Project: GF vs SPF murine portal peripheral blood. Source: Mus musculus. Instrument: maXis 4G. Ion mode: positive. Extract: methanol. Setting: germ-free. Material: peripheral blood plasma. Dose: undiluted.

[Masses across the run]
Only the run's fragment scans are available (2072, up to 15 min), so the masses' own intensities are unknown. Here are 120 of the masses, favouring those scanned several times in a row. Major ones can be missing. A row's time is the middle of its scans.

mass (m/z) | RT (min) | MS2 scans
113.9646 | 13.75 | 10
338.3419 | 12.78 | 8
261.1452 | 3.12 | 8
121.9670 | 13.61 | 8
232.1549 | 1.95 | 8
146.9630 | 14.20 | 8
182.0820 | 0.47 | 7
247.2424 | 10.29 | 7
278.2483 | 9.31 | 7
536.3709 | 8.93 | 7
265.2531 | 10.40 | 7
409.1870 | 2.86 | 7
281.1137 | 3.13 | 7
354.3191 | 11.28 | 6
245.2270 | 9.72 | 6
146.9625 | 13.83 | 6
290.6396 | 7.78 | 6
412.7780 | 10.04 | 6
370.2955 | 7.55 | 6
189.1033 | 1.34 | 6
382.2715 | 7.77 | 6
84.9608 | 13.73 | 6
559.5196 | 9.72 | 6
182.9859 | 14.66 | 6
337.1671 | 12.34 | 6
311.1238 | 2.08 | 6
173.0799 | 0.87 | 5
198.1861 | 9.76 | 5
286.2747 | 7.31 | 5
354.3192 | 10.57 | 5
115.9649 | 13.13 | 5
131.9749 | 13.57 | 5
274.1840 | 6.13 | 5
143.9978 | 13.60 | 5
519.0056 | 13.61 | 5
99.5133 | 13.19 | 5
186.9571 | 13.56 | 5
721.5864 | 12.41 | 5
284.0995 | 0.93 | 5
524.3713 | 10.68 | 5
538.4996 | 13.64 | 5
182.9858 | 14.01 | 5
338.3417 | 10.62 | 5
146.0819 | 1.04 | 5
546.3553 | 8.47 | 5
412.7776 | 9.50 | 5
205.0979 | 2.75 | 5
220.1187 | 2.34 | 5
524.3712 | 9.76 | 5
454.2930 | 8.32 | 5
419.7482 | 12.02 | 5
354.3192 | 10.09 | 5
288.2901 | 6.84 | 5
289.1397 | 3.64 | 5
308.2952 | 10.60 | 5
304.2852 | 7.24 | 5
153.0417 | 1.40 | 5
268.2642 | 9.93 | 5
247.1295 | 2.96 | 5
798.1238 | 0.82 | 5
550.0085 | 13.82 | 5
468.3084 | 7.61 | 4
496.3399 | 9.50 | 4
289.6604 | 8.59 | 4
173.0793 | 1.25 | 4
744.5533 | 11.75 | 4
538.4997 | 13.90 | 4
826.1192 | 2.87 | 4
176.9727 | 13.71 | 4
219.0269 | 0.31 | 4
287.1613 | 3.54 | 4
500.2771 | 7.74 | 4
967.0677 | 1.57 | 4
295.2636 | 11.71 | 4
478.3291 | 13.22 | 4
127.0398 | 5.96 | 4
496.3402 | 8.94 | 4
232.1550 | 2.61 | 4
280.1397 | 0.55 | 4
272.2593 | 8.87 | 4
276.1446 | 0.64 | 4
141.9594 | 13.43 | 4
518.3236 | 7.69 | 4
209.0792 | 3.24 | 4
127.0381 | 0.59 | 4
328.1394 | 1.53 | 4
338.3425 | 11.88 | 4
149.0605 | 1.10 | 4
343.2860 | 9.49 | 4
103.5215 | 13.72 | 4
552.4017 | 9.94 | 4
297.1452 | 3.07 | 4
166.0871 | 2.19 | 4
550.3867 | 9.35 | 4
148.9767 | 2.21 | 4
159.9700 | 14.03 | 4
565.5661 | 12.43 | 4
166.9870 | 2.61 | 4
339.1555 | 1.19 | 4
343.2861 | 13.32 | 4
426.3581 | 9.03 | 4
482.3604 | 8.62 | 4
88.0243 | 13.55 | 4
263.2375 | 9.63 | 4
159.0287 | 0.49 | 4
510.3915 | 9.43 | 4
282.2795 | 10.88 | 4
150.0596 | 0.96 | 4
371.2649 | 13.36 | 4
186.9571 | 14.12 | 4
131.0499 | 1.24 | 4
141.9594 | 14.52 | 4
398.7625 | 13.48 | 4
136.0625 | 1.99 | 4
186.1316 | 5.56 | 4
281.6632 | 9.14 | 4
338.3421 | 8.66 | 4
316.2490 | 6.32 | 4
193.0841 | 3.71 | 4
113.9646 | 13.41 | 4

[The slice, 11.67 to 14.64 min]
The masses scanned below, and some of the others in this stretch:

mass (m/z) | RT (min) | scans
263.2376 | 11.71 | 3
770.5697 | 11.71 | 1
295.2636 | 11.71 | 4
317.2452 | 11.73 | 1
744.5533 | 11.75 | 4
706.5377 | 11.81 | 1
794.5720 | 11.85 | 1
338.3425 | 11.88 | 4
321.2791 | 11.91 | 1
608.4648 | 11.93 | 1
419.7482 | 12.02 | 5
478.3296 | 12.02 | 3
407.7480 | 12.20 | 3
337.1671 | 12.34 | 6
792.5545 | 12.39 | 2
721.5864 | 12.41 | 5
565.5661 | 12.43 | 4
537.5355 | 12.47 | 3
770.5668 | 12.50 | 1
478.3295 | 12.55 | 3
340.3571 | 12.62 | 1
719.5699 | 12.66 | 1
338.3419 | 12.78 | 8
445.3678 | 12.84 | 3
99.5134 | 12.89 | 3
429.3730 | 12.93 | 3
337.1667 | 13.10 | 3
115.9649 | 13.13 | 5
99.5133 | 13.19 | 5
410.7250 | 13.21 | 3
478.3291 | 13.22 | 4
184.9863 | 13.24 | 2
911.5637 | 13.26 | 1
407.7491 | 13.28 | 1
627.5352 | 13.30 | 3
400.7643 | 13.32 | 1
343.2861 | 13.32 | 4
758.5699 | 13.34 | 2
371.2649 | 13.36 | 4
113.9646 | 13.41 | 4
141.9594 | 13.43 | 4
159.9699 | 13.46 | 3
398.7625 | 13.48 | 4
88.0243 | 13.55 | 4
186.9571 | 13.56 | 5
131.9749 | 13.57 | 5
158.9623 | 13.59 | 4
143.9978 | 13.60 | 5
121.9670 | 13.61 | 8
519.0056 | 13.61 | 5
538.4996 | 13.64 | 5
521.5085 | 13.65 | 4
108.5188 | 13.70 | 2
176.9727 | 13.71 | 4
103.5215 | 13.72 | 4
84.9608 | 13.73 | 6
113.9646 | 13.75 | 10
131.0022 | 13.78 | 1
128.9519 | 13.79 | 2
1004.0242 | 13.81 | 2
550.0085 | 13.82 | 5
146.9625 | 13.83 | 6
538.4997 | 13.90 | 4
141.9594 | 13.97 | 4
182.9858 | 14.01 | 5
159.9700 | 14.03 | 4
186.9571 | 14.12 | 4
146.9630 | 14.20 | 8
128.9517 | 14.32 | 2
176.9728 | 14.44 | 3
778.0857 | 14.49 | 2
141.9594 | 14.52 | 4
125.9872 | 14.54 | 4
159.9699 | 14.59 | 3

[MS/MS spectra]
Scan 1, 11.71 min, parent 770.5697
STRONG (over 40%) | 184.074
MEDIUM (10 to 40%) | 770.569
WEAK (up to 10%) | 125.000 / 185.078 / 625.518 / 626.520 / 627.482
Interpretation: Composition C43H81NO8P+; not identified further. (p = 1.00). Likely class: Glycerophospholipids.
Annotated peaks:
- 770.569: C43H81NO8P+ precursor
- 626.520: C40H68NO4+
- 184.074: C5H15NO4P+
- 125.000: C2H6O4P+

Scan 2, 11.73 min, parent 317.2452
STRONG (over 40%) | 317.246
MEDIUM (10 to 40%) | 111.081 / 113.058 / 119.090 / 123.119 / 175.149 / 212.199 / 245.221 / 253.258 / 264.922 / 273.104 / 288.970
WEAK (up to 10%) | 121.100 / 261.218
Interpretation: Tentative composition C19H34NaO2+.

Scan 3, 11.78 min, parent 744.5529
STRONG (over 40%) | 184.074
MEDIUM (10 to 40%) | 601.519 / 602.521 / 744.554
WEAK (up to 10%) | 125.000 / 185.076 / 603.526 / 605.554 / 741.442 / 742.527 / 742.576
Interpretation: Composition C41H79NO8P+; not identified further. (p = 0.99). Likely class: Glycerophospholipids.
Annotated peaks:
- 744.554: C41H79NO8P+ precursor
- 605.554: C39H73O4+ loss of C2H6NO4P
- 184.074: C5H15NO4P+
- 125.000: C2H6O4P+

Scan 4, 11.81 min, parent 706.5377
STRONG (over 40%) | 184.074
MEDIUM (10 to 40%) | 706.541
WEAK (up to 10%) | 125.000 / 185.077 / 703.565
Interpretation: Lipid: PC 30:0 (C38H76NO8P, [M+H]+).
Annotated peaks:
- 706.541: C38H77NO8P+ precursor
- 184.074: C5H15NO4P+
- 125.000: C2H6O4P+

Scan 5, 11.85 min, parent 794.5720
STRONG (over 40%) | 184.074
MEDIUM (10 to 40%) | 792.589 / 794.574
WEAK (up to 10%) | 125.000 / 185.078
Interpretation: Composition C45H81NO8P+; not identified further. (p = 1.00). Likely class: Glycerophospholipids.
Annotated peaks:
- 794.574: C45H81NO8P+ precursor
- 184.074: C5H15NO4P+
- 125.000: C2H6O4P+

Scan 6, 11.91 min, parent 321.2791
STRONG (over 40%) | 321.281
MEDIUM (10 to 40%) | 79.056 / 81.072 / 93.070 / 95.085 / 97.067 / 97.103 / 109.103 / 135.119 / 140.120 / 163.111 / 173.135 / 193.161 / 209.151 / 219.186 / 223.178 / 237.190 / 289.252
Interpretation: Tentative composition C21H37O2+.

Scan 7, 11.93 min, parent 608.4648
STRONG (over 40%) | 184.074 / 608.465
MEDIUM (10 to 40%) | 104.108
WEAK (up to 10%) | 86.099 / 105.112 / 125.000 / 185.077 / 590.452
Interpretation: lysophosphatidylcholine; LPC 24:0; C32H66NO7P; [M+H]+. The spectrum gives chain length, not branching or attachment site.
Annotated peaks:
- 608.465: C32H67NO7P+ precursor
- 184.074: C5H15NO4P+
- 125.000: C2H6O4P+
- 104.108: C5H14NO+

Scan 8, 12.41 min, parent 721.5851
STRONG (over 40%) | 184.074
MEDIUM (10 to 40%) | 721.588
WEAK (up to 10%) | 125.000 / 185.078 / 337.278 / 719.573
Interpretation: Likely formula C39H81N2O7P ([M+H]+, ion C39H82N2O7P+). (p = 0.83).
Annotated peaks:
- 721.588: C39H82N2O7P+ precursor
- 184.074: C5H15NO4P+
- 125.000: C2H6O4P+

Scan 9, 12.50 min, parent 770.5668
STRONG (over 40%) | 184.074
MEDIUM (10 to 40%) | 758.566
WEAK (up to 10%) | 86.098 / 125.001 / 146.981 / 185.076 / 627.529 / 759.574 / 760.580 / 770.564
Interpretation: Likely formula C43H80NO8P ([M+H]+, ion C43H81NO8P+). (p = 0.95). Likely class: Glycerophospholipids.
Annotated peaks:
- 184.074: C5H15NO4P+
- 125.001: C2H6O4P+

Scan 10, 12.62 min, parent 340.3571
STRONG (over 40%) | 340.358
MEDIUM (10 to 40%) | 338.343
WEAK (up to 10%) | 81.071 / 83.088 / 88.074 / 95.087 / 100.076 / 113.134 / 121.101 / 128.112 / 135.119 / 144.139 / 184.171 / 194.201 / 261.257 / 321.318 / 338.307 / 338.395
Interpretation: Tentative composition C22H46NO+.

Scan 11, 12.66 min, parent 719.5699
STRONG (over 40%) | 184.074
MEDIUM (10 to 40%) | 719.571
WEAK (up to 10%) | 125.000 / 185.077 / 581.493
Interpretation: Likely formula C39H79N2O7P ([M+H]+, ion C39H80N2O7P+). (p = 0.91).
Annotated peaks:
- 719.571: C39H80N2O7P+ precursor
- 184.074: C5H15NO4P+
- 125.000: C2H6O4P+

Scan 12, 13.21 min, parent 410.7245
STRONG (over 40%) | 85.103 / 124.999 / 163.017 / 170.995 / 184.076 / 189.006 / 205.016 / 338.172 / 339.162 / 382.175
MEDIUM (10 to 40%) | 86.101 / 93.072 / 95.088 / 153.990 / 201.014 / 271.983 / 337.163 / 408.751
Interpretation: Formula: undetermined. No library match.

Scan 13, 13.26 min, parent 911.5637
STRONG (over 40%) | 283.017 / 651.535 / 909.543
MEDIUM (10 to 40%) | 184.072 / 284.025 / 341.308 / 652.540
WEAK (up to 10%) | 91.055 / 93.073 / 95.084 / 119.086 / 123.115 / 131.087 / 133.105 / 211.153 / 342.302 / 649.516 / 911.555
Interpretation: A weak lead: PI 38:3, C47H85O13P, [M+Na]+. Another ion of the same compound would help confirm this. (p = 0.51).
Annotated peaks:
- 341.308: C21H41O3+
- 131.087: C10H11+
- 119.086: C9H11+
- 91.055: C7H7+

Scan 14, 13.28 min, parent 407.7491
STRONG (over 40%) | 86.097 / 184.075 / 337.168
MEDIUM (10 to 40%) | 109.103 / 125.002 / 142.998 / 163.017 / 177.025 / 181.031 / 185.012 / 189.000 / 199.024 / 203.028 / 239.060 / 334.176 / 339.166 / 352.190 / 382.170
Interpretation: Low-mass fragments fit 142.998 C5H3O5+, 86.097 C5H12N+. Formula: undetermined. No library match.

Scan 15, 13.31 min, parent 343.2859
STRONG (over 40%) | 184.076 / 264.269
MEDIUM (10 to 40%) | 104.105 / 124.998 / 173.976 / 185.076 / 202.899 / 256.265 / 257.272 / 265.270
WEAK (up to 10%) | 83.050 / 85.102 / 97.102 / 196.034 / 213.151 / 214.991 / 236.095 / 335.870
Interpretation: Low-mass fragments fit 97.102 C7H13+, 85.102 C6H13+, 83.050 C5H7O+. Formula: undetermined. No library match.

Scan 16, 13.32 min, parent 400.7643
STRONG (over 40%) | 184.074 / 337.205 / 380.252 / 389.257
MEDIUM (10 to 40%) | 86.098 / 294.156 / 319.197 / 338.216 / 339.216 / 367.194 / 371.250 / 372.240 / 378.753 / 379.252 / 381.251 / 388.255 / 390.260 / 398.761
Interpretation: Low-mass fragments fit 86.098 C5H12N+. Formula: undetermined. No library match.

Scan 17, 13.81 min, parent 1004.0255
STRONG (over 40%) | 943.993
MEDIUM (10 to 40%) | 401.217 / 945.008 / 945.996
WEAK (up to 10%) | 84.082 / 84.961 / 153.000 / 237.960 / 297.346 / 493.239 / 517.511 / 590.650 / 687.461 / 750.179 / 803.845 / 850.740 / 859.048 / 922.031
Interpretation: Low-mass fragments fit 84.082 C5H10N+. Formula: undetermined. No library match.

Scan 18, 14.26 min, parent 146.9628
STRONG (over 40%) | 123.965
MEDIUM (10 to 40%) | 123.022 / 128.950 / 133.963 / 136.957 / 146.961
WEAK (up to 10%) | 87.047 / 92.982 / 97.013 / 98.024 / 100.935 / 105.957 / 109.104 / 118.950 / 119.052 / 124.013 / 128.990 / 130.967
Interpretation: Reads as inorganic or metal-containing ion. (p = 0.80)

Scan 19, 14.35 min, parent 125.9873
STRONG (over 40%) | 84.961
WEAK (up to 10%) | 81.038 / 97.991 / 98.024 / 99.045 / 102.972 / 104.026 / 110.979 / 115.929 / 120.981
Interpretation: Reads as calcium adduct ion (CaC3H4NO2+). (p = 0.65)

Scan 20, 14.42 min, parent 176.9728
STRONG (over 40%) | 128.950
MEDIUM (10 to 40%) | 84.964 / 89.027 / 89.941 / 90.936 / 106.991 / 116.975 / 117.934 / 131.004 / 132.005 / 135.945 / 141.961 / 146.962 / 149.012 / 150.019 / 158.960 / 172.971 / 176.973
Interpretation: Reads as inorganic or metal-containing ion. (p = 0.65)

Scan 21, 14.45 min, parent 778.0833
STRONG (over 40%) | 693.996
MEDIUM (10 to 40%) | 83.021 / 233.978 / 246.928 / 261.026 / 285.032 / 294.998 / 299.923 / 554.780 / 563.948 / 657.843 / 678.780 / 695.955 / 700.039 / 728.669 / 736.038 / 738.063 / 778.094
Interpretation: Neutral losses: C3H6 to 736.038, C6H6 to 700.039. Formula: undetermined. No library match.

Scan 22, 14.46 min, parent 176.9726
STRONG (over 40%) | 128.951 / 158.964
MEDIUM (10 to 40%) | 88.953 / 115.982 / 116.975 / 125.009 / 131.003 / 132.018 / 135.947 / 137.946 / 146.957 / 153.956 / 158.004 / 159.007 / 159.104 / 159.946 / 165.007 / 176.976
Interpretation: Reads as inorganic or metal-containing ion. (p = 0.65)

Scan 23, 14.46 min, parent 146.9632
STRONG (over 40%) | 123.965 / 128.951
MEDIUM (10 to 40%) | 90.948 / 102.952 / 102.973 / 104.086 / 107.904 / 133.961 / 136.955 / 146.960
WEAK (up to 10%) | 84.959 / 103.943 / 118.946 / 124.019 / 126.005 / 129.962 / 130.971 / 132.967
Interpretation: Reads as inorganic or metal-containing ion. (p = 0.80)

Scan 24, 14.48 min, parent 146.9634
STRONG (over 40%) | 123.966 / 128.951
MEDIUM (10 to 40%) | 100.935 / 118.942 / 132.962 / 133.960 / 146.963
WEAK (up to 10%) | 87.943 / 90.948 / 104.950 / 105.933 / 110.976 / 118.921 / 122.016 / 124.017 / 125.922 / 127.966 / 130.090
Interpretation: Reads as inorganic or metal-containing ion. (p = 0.80)

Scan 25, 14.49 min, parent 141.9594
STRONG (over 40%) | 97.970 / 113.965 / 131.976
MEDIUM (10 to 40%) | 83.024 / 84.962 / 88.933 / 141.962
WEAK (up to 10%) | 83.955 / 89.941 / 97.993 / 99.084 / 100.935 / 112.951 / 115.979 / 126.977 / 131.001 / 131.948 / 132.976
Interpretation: Reads as inorganic or metal-containing ion. (p = 0.80)

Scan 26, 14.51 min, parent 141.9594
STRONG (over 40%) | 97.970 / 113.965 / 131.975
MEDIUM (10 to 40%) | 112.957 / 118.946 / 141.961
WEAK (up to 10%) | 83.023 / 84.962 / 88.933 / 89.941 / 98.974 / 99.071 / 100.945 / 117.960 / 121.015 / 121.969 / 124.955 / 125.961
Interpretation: Reads as inorganic or metal-containing ion. (p = 0.80)

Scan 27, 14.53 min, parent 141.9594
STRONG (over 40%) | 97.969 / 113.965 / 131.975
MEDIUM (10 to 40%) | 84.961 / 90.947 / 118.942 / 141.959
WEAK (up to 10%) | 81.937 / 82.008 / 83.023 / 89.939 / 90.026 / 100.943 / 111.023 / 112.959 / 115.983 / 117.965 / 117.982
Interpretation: Reads as inorganic or metal-containing ion. (p = 0.80)

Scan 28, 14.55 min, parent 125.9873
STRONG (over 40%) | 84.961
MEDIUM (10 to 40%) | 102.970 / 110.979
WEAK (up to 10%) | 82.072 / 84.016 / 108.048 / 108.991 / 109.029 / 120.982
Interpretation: Reads as calcium adduct ion (CaC3H4NO2+). (p = 0.65)

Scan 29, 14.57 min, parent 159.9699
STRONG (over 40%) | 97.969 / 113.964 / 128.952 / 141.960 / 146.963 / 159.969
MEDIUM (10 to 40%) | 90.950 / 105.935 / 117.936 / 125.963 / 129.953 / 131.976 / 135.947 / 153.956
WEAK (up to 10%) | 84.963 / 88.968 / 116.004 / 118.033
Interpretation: Reads as inorganic or metal-containing ion. (p = 0.80)

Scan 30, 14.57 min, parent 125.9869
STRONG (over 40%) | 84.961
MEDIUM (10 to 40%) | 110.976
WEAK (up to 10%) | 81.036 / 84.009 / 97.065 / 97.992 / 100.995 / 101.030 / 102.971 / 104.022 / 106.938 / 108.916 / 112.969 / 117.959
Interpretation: Reads as inorganic or metal-containing ion. (p = 0.80)

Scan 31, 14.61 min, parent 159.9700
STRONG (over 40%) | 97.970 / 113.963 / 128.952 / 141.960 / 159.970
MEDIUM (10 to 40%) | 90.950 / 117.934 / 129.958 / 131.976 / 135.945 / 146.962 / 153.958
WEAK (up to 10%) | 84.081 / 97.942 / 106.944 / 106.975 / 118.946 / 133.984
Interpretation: Reads as inorganic or metal-containing ion. (p = 0.80)

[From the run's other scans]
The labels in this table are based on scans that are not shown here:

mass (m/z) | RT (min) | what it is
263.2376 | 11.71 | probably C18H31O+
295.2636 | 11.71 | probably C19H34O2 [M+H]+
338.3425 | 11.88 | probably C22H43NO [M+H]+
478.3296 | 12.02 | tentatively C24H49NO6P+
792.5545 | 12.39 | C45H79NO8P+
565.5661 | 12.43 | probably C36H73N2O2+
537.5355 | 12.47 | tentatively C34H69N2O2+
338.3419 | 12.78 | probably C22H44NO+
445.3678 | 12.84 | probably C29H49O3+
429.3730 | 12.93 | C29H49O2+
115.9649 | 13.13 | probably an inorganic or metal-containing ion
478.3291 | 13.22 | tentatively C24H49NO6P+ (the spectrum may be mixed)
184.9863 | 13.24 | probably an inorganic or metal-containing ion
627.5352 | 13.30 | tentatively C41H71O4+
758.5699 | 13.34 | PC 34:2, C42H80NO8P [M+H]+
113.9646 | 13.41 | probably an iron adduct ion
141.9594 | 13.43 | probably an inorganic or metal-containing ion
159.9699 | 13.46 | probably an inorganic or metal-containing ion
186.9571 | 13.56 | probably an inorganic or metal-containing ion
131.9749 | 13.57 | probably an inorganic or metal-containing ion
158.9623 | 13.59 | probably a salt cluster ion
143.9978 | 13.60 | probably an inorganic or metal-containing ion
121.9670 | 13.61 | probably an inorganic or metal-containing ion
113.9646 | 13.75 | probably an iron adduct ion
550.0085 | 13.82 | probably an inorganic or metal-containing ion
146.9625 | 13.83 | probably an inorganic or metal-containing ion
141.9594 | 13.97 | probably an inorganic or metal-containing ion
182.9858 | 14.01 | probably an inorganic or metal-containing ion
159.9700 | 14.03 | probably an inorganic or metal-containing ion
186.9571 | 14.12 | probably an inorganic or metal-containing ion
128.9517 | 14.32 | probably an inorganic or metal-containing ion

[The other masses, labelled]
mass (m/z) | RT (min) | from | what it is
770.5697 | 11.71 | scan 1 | C43H81NO8P+
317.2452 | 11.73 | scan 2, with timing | probably [M+Na]+ of the molecule that gives 295.2636 (C19H34O2)
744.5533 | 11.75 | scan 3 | C41H79NO8P+
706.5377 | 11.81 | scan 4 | PC 30:0, C38H76NO8P [M+H]+
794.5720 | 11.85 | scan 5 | C45H81NO8P+
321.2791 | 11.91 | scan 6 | tentatively C21H37O2+
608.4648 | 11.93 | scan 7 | LPC 24:0, C32H66NO7P [M+H]+
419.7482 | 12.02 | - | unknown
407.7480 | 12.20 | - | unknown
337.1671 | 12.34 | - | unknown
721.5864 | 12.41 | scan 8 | probably C39H81N2O7P [M+H]+
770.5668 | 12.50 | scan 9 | probably C43H80NO8P [M+H]+
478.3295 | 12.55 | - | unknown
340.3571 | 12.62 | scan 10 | tentatively C22H46NO+
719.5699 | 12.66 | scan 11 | probably C39H79N2O7P [M+H]+
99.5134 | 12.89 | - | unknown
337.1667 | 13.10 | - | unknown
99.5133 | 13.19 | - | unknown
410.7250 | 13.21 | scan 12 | unknown
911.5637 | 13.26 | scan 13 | tentatively PI 38:3, C47H85O13P [M+Na]+
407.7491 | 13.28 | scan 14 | unknown
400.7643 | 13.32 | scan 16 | unknown
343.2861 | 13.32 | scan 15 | unknown
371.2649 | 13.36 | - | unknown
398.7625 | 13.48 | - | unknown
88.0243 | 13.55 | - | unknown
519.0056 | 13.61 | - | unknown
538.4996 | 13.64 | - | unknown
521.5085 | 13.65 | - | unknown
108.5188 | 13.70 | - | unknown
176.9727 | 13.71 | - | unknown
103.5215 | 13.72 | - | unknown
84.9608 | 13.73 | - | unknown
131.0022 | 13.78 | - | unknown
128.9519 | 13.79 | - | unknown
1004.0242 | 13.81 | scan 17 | unknown
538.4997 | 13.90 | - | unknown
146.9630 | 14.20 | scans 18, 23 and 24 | probably an inorganic or metal-containing ion
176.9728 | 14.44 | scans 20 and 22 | probably an inorganic or metal-containing ion
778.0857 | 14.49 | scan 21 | unknown
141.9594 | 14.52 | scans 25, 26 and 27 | probably an inorganic or metal-containing ion
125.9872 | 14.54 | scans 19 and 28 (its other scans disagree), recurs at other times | probably a calcium adduct ion (perhaps background, or a peak's tail)
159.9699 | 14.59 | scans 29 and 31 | probably an inorganic or metal-containing ion

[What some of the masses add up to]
- At 11.71 min, 2 masses probably come from one molecule, C19H34O2: 295.2636 [M+H]+ and 317.2452 [M+Na]+.